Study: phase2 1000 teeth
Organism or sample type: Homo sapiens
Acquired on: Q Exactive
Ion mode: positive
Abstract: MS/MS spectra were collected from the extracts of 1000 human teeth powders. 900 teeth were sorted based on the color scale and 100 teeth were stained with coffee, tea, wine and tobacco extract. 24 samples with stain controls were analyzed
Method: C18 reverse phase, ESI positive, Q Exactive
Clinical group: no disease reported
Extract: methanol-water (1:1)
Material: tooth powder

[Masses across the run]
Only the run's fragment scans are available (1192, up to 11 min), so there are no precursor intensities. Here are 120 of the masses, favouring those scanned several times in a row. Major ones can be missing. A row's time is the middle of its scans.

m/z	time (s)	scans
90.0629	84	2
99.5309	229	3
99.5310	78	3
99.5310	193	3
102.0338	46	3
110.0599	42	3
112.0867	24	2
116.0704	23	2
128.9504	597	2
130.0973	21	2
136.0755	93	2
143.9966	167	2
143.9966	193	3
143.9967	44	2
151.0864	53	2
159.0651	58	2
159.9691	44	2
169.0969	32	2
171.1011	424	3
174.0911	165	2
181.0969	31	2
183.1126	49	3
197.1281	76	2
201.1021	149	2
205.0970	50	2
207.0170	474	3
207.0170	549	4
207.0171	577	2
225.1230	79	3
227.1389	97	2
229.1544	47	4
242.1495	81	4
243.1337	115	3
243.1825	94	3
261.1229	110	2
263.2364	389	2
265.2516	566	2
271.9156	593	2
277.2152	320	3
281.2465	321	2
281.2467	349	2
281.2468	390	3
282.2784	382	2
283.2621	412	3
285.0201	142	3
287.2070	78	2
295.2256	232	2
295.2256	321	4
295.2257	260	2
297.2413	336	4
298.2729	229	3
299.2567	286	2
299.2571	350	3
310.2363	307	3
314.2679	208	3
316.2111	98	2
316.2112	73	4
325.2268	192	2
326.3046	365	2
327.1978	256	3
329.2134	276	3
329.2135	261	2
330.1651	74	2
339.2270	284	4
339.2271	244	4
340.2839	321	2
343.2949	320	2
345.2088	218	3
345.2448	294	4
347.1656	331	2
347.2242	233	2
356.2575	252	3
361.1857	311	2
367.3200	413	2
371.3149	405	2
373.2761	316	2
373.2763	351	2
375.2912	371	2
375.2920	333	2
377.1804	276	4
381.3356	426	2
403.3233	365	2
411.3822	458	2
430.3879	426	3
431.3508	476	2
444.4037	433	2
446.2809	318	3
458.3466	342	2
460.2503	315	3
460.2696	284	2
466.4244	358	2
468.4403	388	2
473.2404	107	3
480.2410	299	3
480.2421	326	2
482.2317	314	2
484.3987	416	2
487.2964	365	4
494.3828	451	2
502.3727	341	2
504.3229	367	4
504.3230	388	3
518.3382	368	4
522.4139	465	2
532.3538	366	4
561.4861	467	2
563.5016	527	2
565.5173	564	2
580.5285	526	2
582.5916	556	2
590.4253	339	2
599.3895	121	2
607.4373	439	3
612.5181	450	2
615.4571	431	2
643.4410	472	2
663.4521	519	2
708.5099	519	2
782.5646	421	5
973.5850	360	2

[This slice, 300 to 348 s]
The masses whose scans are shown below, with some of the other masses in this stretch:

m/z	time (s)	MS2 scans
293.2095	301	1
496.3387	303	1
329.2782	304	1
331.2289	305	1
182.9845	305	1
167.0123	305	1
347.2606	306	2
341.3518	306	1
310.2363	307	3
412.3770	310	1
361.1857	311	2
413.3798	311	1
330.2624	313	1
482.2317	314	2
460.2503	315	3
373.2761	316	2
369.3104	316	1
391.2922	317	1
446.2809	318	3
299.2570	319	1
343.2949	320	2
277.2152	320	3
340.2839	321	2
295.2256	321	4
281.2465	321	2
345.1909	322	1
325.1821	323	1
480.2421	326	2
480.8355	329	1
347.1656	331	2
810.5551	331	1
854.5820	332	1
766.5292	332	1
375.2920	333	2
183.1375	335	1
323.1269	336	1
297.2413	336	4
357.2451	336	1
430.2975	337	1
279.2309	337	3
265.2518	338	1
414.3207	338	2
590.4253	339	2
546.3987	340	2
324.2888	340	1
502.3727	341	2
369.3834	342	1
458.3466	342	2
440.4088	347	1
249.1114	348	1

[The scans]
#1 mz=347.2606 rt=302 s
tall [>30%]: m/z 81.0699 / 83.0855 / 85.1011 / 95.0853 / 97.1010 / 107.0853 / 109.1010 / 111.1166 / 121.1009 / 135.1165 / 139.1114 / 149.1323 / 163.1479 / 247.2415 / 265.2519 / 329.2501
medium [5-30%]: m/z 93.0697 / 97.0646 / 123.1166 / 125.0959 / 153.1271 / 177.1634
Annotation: Precursor loses H2O to 329.2501. Tentative formulas, best first: C19H39O3S+, score 0.72. If right, neutral C19H38O3S, [M+H]+. If C19H39O3S+: assigned product ions: 329.2501 C19H37O2S+, 265.2519 C18H33O+, 247.2415 C18H31+, 177.1634 C13H21+, 163.1479 C12H19+, 153.1271 C10H17O+, 149.1323 C11H17+, 139.1114 C9H15O+, 135.1165 C10H15+, 125.0959 C8H13O+, 123.1166 C9H15+, 121.1009 C9H13+, 111.1166 C8H15+, 109.1010 C8H13+, 107.0853 C8H11+, 97.1010 C7H13+, 97.0646 C6H9O+, 95.0853 C7H11+, 93.0697 C7H9+, 85.1011 C6H13+, 83.0855 C6H11+, 81.0699 C6H9+.

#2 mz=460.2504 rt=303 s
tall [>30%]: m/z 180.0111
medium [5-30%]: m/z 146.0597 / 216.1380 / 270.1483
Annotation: Tentative composition C26H38NO4S+.
Fragment ions:
  146.0597 = C9H8NO+
  180.0111 = C8H6NO2S+
  216.1380 = C14H18NO+
  270.1483 = C17H20NO2+

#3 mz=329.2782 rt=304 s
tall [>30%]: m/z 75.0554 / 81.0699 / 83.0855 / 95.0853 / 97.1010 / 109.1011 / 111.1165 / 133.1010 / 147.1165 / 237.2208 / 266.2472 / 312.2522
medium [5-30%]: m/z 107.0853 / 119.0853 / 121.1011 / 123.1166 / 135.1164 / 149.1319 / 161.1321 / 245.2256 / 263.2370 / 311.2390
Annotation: Tentative composition C18H37N2O3+.
Fragment ions:
  75.0554 = C2H7N2O+
  81.0699 = C6H9+
  83.0855 = C6H11+
  95.0853 = C7H11+
  97.1010 = C7H13+
  107.0853 = C8H11+
  109.1011 = C8H13+
  111.1165 = C8H15+
  119.0853 = C9H11+
  121.1011 = C9H13+
  123.1166 = C9H15+
  133.1010 = C10H13+
  135.1164 = C10H15+
  147.1165 = C11H15+
  149.1319 = C11H17+
  161.1321 = C12H17+
  237.2208 = C16H29O+
  266.2472 = C17H32NO+
  312.2522 = C18H34NO3+

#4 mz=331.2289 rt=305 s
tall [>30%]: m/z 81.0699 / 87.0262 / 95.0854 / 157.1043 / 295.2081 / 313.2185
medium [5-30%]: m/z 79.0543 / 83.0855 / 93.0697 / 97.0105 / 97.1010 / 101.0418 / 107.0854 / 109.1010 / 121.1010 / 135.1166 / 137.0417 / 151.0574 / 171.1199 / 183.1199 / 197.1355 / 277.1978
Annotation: Ion C18H35O3S+; neutral C18H34O3S, RDBE 2; structure open.
Fragment ions:
  79.0543 = C6H7+
  81.0699 = C6H9+
  83.0855 = C6H11+
  87.0262 = C4H7S+
  93.0697 = C7H9+
  95.0854 = C7H11+
  97.0105 = C5H5S+
  97.1010 = C7H13+
  101.0418 = C5H9S+
  107.0854 = C8H11+
  109.1010 = C8H13+
  121.1010 = C9H13+
  135.1166 = C10H15+
  137.0417 = C8H9S+
  151.0574 = C9H11S+
  157.1043 = C9H17S+
  171.1199 = C10H19S+
  183.1199 = C11H19S+
  197.1355 = C12H21S+
  277.1978 = C18H29S+
  295.2081 = C18H31OS+
  313.2185 = C18H33O2S+

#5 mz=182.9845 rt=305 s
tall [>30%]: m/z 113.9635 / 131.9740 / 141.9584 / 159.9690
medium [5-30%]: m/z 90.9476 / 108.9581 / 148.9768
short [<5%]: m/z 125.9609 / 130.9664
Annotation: Reads as iron adduct ion (FeC5H7N2O2+).

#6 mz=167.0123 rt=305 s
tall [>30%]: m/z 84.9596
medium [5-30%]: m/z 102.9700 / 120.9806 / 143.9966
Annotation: Likely inorganic or metal-containing ion.

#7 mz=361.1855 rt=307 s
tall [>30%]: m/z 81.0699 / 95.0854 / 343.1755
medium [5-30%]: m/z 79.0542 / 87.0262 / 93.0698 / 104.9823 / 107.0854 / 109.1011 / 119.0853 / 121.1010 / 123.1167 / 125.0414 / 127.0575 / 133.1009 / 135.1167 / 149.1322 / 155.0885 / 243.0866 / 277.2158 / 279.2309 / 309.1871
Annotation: Precursor loses H2O to 343.1755. Tentative formulas, best first: C17H29O8+, score 0.85; C18H33O3S2+, score 0.12. If right, neutral C17H28O8, [M+H]+. If C17H29O8+: fragments: 343.1755 C17H27O7+, 243.0866 C11H15O6+, 149.1322 C11H17+, 135.1167 C10H15+, 133.1009 C10H13+, 123.1167 C9H15+, 121.1010 C9H13+, 119.0853 C9H11+, 109.1011 C8H13+, 107.0854 C8H11+, 104.9823 C2HO5+, 95.0854 C7H11+, 93.0698 C7H9+, 81.0699 C6H9+, 79.0542 C6H7+.

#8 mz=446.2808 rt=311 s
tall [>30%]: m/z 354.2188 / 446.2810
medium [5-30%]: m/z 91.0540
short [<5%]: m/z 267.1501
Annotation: Tentatively Strepthonium A, CC(C)(C)CC(C)(C)c1ccc(OCCOCC[N+](C)(C)Cc2ccccc2)c(Cl)c1 (C27H41ClNO2, [M]+). Class: Benzene and substituted derivatives.
Chance of each structure for C27H41ClNO2 [M]+:
  Strepthonium A, CC(C)(C)CC(C)(C)c1ccc(OCCOCC[N+](C)(C)Cc2ccccc2)c(Cl)c1, p=0.65
  not listed, p=0.35
Fragment ions:
  91.0540 = C7H7+
  267.1501 = C16H24ClO+
  354.2188 = C20H33ClNO2+
  446.2810 = C27H41ClNO2+ (precursor)

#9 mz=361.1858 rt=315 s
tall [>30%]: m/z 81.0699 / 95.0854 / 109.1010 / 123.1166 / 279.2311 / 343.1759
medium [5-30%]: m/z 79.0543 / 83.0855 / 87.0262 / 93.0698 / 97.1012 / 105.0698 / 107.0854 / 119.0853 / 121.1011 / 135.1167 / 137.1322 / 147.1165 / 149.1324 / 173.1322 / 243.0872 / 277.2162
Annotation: Precursor loses H2O to 343.1759. By mass alone: 149.1324 C11H17+, 147.1165 C11H15+, 137.1322 C10H17+, 135.1167 C10H15+, 123.1166 C9H15+, 121.1011 C9H13+, 119.0853 C9H11+, 109.1010 C8H13+, 107.0854 C8H11+, 105.0698 C8H9+, 97.1012 C7H13+, 95.0854 C7H11+, 93.0698 C7H9+, 83.0855 C6H11+, 81.0699 C6H9+, 79.0543 C6H7+. Tentative formulas, best first: C18H25N4O4+, score 0.49; C17H29O8+, score 0.44.

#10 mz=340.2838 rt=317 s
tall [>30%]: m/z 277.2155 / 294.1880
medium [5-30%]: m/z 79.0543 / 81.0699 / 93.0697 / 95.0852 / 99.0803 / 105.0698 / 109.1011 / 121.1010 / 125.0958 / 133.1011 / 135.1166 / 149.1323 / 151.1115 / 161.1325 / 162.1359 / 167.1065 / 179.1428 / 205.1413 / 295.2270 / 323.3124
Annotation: Ion C20H38NO3+, likely [M+NH4]+ of C20H34O3; structure open.
Fragment ions:
  79.0543 = C6H7+
  81.0699 = C6H9+
  93.0697 = C7H9+
  95.0852 = C7H11+
  99.0803 = C6H11O+
  105.0698 = C8H9+
  109.1011 = C8H13+
  121.1010 = C9H13+
  125.0958 = C8H13O+
  133.1011 = C10H13+
  135.1166 = C10H15+
  149.1323 = C11H17+
  151.1115 = C10H15O+
  161.1325 = C12H17+
  167.1065 = C10H15O2+
  179.1428 = C12H19O+
  277.2155 = C18H29O2+
  295.2270 = C18H31O3+

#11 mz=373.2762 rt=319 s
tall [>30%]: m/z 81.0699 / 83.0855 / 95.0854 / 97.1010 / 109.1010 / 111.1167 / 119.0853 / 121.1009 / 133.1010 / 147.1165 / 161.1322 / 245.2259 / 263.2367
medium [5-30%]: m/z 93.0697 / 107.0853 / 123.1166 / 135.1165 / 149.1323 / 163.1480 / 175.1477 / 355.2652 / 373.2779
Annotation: Precursor loses H2O to 355.2652. Tentative formulas, best first: C21H41O3S+, score 0.68. If C21H41O3S+: fragment formulas: 355.2652 C21H39O2S+, 263.2367 C18H31O+, 245.2259 C18H29+, 175.1477 C13H19+, 163.1480 C12H19+, 161.1322 C12H17+, 149.1323 C11H17+, 147.1165 C11H15+, 135.1165 C10H15+, 133.1010 C10H13+, 123.1166 C9H15+, 121.1009 C9H13+, 119.0853 C9H11+, 111.1167 C8H15+, 109.1010 C8H13+, 107.0853 C8H11+, 97.1010 C7H13+, 95.0854 C7H11+, 93.0697 C7H9+, 83.0855 C6H11+, 81.0699 C6H9+.

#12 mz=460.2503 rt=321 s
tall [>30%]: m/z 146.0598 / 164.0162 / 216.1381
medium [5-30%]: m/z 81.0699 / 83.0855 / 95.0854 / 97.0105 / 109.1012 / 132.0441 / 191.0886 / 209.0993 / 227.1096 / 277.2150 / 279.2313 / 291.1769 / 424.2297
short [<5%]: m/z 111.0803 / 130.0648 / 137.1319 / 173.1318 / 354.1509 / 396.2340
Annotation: Tentative composition C26H38NO4S+.
Fragment ions:
  81.0699 = C6H9+
  83.0855 = C6H11+
  95.0854 = C7H11+
  97.0105 = C5H5S+
  109.1012 = C8H13+
  111.0803 = C7H11O+
  130.0648 = C9H8N+
  132.0441 = C8H6NO+
  137.1319 = C10H17+
  146.0598 = C9H8NO+
  164.0162 = C8H6NOS+
  173.1318 = C13H17+
  191.0886 = C12H15S+
  209.0993 = C12H17OS+
  216.1381 = C14H18NO+
  227.1096 = C12H19O2S+
  277.2150 = C18H29O2+
  279.2313 = C18H31O2+
  291.1769 = C18H27OS+
  396.2340 = C25H34NOS+
  424.2297 = C26H34NO2S+

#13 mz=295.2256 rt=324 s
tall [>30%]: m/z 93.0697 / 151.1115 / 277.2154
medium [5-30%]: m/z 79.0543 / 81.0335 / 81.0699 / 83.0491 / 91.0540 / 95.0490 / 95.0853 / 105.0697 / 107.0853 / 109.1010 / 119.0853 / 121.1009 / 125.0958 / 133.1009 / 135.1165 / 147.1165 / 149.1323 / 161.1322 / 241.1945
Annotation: Tentatively the lipid FA 18:3;O (C18H30O3, [M+H]+).
Fragment ions:
  79.0543 = C6H7+
  81.0335 = C5H5O+
  81.0699 = C6H9+
  83.0491 = C5H7O+
  91.0540 = C7H7+
  93.0697 = C7H9+
  95.0490 = C6H7O+
  95.0853 = C7H11+
  105.0697 = C8H9+
  107.0853 = C8H11+
  109.1010 = C8H13+
  119.0853 = C9H11+
  121.1009 = C9H13+
  125.0958 = C8H13O+
  133.1009 = C10H13+
  135.1165 = C10H15+
  147.1165 = C11H15+
  149.1323 = C11H17+
  151.1115 = C10H15O+
  161.1322 = C12H17+
  241.1945 = C18H25+
  277.2154 = C18H29O2+

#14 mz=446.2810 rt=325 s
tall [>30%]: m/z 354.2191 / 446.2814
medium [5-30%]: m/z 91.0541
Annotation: Tentatively Strepthonium A, CC(C)(C)CC(C)(C)c1ccc(OCCOCC[N+](C)(C)Cc2ccccc2)c(Cl)c1 (C27H41ClNO2, [M]+). Class: Benzene and substituted derivatives.
Chance of each structure for C27H41ClNO2 [M]+:
  Strepthonium A, CC(C)(C)CC(C)(C)c1ccc(OCCOCC[N+](C)(C)Cc2ccccc2)c(Cl)c1, p=0.65
  not listed, p=0.35
Fragment ions:
  91.0541 = C7H7+
  354.2191 = C20H33ClNO2+
  446.2814 = C27H41ClNO2+ (precursor)

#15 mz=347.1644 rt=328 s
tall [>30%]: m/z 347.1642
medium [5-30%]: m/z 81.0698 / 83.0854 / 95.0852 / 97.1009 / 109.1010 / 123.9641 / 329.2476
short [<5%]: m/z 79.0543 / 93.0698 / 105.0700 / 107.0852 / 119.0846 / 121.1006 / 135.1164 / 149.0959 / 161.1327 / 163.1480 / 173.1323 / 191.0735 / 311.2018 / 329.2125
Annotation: Ion C18H28NaO3S+, likely [M+Na]+ of C18H28O3S; structure open. Another ion of the same compound would help confirm this.
Fragment ions:
  79.0543 = C6H7+
  81.0698 = C6H9+
  83.0854 = C6H11+
  93.0698 = C7H9+
  95.0852 = C7H11+
  97.1009 = C7H13+
  105.0700 = C8H9+
  107.0852 = C8H11+
  109.1010 = C8H13+
  119.0846 = C9H11+
  121.1006 = C9H13+
  135.1164 = C10H15+
  149.0959 = C10H13O+
  161.1327 = C12H17+
  163.1480 = C12H19+
  173.1323 = C13H17+
  191.0735 = C8H15O3S+
  347.1642 = C18H28NaO3S+ (precursor)

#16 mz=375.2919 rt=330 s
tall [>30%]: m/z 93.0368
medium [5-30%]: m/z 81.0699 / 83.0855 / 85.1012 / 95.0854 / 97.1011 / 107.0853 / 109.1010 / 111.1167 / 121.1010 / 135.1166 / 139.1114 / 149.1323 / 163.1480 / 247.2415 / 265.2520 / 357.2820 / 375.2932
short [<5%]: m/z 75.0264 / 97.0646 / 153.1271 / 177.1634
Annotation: Level 4: C21H42O3S | [M+H]+.
Fragment ions:
  75.0264 = C3H7S+
  81.0699 = C6H9+
  83.0855 = C6H11+
  85.1012 = C6H13+
  93.0368 = C3H9OS+
  95.0854 = C7H11+
  97.0646 = C6H9O+
  97.1011 = C7H13+
  107.0853 = C8H11+
  109.1010 = C8H13+
  111.1167 = C8H15+
  121.1010 = C9H13+
  135.1166 = C10H15+
  139.1114 = C9H15O+
  149.1323 = C11H17+
  153.1271 = C10H17O+
  163.1480 = C12H19+
  177.1634 = C13H21+
  247.2415 = C18H31+
  265.2520 = C18H33O+
  357.2820 = C21H41O2S+
  375.2932 = C21H43O3S+ (precursor)

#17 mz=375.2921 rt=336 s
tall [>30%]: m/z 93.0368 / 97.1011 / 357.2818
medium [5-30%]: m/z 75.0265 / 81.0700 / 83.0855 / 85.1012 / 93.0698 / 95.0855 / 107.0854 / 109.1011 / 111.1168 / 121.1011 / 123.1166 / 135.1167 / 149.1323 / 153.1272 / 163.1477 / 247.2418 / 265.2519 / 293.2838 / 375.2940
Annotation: Precursor loses H2O to 357.2818. Tentative formulas, best first: C21H43O3S+, score 0.90. If right, neutral C21H42O3S, [M+H]+. If C21H43O3S+: assigned product ions: 357.2818 C21H41O2S+, 293.2838 C20H37O+, 265.2519 C18H33O+, 247.2418 C18H31+, 163.1477 C12H19+, 153.1272 C10H17O+, 149.1323 C11H17+, 135.1167 C10H15+, 123.1166 C9H15+, 121.1011 C9H13+, 111.1168 C8H15+, 109.1011 C8H13+, 107.0854 C8H11+, 97.1011 C7H13+, 95.0855 C7H11+, 93.0698 C7H9+, 93.0368 C3H9OS+, 85.1012 C6H13+, 83.0855 C6H11+, 81.0700 C6H9+, 75.0265 C3H7S+.

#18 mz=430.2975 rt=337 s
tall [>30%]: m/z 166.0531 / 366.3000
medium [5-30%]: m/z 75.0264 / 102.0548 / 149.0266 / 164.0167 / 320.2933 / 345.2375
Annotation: Ion C23H44NO4S+, likely [M+H]+ of C23H43NO4S; structure open. Class: Carboxylic acids and derivatives.
Fragment ions:
  75.0264 = C3H7S+
  102.0548 = C4H8NO2+
  149.0266 = C5H9O3S+
  164.0167 = C8H6NOS+
  166.0531 = C5H12NO3S+
  320.2933 = C21H38NO+
  366.3000 = C22H40NO3+

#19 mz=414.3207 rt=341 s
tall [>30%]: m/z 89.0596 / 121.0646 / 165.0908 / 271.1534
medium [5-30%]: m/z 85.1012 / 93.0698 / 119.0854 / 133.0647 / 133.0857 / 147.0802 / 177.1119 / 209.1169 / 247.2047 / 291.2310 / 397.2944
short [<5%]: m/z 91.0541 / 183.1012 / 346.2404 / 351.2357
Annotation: Ion C23H44NO5+, likely [M+NH4]+ of C23H40O5; structure open.
Fragment ions:
  85.1012 = C6H13+
  91.0541 = C7H7+
  93.0698 = C7H9+
  119.0854 = C9H11+
  121.0646 = C8H9O+
  133.0647 = C9H9O+
  147.0802 = C10H11O+
  165.0908 = C10H13O2+
  183.1012 = C10H15O3+
  209.1169 = C12H17O3+
  271.1534 = C14H23O5+
  397.2944 = C23H41O5+

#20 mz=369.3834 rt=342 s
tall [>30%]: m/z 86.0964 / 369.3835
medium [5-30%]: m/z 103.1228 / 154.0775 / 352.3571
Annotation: Ion C23H49N2O+, likely [M+H]+ of C23H48N2O; structure open. Class: Fatty Acyls.
Fragment ions:
  86.0964 = C5H12N+
  103.1228 = C5H15N2+
  352.3571 = C23H46NO+
  369.3835 = C23H49N2O+ (precursor)

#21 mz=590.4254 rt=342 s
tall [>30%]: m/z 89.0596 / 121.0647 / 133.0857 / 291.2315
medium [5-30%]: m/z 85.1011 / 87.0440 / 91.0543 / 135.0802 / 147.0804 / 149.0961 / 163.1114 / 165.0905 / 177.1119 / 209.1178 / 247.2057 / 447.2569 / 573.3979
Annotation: [M+NH4]+ of C31H56O9; a weak lead is CCCCCCCCCc1ccc(OCCOCCOCCOCCOCCOCCOCCOCCO)cc1 or something close to it. Class: Phenol ethers.
Chance of each structure for C31H56O9 [M+NH4]+:
  CCCCCCCCCc1ccc(OCCOCCOCCOCCOCCOCCOCCOCCO)cc1, p=0.30
  CCCCCCC(C)(C)c1ccc(OCCOCCOCCOCCOCCOCCOCCOCCO)cc1, p=0.20
  not listed, p=0.50
Fragment ions:
  85.1011 = C6H13+
  87.0440 = C4H7O2+
  91.0543 = C7H7+
  121.0647 = C8H9O+
  135.0802 = C9H11O+
  147.0804 = C10H11O+
  149.0961 = C10H13O+
  163.1114 = C11H15O+
  165.0905 = C10H13O2+
  209.1178 = C12H17O3+
  247.2057 = C17H27O+
  291.2315 = C19H31O2+
  447.2569 = C22H39O9+
  573.3979 = C31H57O9+

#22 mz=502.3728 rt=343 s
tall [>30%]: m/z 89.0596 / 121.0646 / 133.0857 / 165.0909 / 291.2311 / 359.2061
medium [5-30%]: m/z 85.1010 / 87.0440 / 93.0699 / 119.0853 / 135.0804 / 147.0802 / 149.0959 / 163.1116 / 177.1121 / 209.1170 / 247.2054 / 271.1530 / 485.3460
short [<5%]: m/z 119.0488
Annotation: Ion C27H52NO7+, likely [M+NH4]+ of C27H48O7; structure open.
Chance of each structure for C27H48O7 [M+NH4]+:
  CCCCCCC(C)(C)c1ccc(OCCOCCOCCOCCOCCOCCO)cc1, p=0.21
  CCCCCCCCCc1ccc(OCCOCCOCCOCCOCCOCCO)cc1, p=0.14
  not listed, p=0.65
Fragment ions:
  85.1010 = C6H13+
  87.0440 = C4H7O2+
  93.0699 = C7H9+
  119.0488 = C8H7O+
  119.0853 = C9H11+
  121.0646 = C8H9O+
  135.0804 = C9H11O+
  147.0802 = C10H11O+
  149.0959 = C10H13O+
  163.1116 = C11H15O+
  165.0909 = C10H13O2+
  209.1170 = C12H17O3+
  247.2054 = C17H27O+
  271.1530 = C14H23O5+
  359.2061 = C18H31O7+
  485.3460 = C27H49O7+

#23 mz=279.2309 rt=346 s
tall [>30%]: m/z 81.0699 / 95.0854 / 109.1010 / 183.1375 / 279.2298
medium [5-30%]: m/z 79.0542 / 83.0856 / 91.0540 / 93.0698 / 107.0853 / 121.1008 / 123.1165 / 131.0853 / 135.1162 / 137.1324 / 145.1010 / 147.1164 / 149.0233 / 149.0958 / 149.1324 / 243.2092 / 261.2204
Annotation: C18H30O2, seen as [M+H]+: FA 18:3. Belongs to fatty acid.
Fragment ions:
  79.0542 = C6H7+
  81.0699 = C6H9+
  83.0856 = C6H11+
  91.0540 = C7H7+
  93.0698 = C7H9+
  95.0854 = C7H11+
  107.0853 = C8H11+
  109.1010 = C8H13+
  121.1008 = C9H13+
  123.1165 = C9H15+
  131.0853 = C10H11+
  135.1162 = C10H15+
  137.1324 = C10H17+
  145.1010 = C11H13+
  147.1164 = C11H15+
  149.0958 = C10H13O+
  149.1324 = C11H17+
  243.2092 = C18H27+
  261.2204 = C18H29O+
  279.2298 = C18H31O2+ (precursor)

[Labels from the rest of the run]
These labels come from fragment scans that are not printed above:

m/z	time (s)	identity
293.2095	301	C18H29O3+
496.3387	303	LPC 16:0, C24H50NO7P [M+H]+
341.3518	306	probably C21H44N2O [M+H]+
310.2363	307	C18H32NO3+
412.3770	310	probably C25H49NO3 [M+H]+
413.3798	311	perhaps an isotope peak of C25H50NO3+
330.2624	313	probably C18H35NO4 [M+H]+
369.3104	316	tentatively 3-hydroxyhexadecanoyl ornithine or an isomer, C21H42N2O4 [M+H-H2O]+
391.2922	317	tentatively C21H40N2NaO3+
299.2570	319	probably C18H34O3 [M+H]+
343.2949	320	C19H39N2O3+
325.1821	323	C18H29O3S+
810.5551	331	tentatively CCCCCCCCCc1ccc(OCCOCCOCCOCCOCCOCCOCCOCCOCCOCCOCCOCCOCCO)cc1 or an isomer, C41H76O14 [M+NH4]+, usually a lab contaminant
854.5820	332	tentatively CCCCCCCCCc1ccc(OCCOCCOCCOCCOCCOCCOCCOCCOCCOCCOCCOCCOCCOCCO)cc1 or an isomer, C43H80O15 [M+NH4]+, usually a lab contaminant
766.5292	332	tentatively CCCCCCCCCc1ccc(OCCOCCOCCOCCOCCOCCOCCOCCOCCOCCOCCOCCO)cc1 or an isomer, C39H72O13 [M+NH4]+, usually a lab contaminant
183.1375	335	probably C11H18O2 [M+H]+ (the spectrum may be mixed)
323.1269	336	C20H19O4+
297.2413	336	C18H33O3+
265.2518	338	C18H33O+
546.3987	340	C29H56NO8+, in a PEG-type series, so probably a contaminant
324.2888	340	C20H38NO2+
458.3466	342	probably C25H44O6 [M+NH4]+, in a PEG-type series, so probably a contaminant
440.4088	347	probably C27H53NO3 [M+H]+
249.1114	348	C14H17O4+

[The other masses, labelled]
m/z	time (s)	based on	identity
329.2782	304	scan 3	tentatively C18H37N2O3+
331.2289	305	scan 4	C18H35O3S+
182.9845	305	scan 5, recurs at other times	probably an iron adduct ion (perhaps background, or a peak's tail)
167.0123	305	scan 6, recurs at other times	probably an inorganic or metal-containing ion (perhaps background, or a peak's tail)
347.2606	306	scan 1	unlabelled
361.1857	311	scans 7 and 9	unlabelled
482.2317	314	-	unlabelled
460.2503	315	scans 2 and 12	tentatively C26H38NO4S+
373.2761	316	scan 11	unlabelled
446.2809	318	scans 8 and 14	tentatively Strepthonium A, C27H41ClNO2 [M]+
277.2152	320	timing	probably [M+H-H2O]+ of the molecule that gives 295.2256 (tentatively FA 18:3;O)
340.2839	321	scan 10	probably C20H34O3 [M+NH4]+
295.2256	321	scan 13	tentatively FA 18:3;O, C18H30O3 [M+H]+
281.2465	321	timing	probably [M+H-H2O]+ of the molecule that gives 299.2570 (C18H34O3)
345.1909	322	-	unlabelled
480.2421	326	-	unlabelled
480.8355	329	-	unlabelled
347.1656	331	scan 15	probably C18H28O3S [M+Na]+
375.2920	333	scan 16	probably C21H42O3S [M+H]+
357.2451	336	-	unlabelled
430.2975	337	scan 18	probably C23H43NO4S [M+H]+
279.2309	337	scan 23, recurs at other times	putatively FA 18:3, C18H30O2 [M+H]+ (perhaps background, or a peak's tail)
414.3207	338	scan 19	probably C23H40O5 [M+NH4]+, in a PEG-type series, so probably a contaminant
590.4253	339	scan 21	tentatively CCCCCCCCCc1ccc(OCCOCCOCCOCCOCCOCCOCCOCCO)cc1 or an isomer, C31H56O9 [M+NH4]+, usually a lab contaminant
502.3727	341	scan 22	probably C27H48O7 [M+NH4]+, in a PEG-type series, so probably a contaminant
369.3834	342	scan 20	probably C23H48N2O [M+H]+

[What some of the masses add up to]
- At 319 s, 2 masses probably come from one molecule, C18H34O3: 299.2570 [M+H]+ and 281.2465 [M+H-H2O]+.
- At 321 s, 2 masses probably come from one molecule, tentatively FA 18:3;O (C18H30O3): 295.2256 [M+H]+ and 277.2152 [M+H-H2O]+.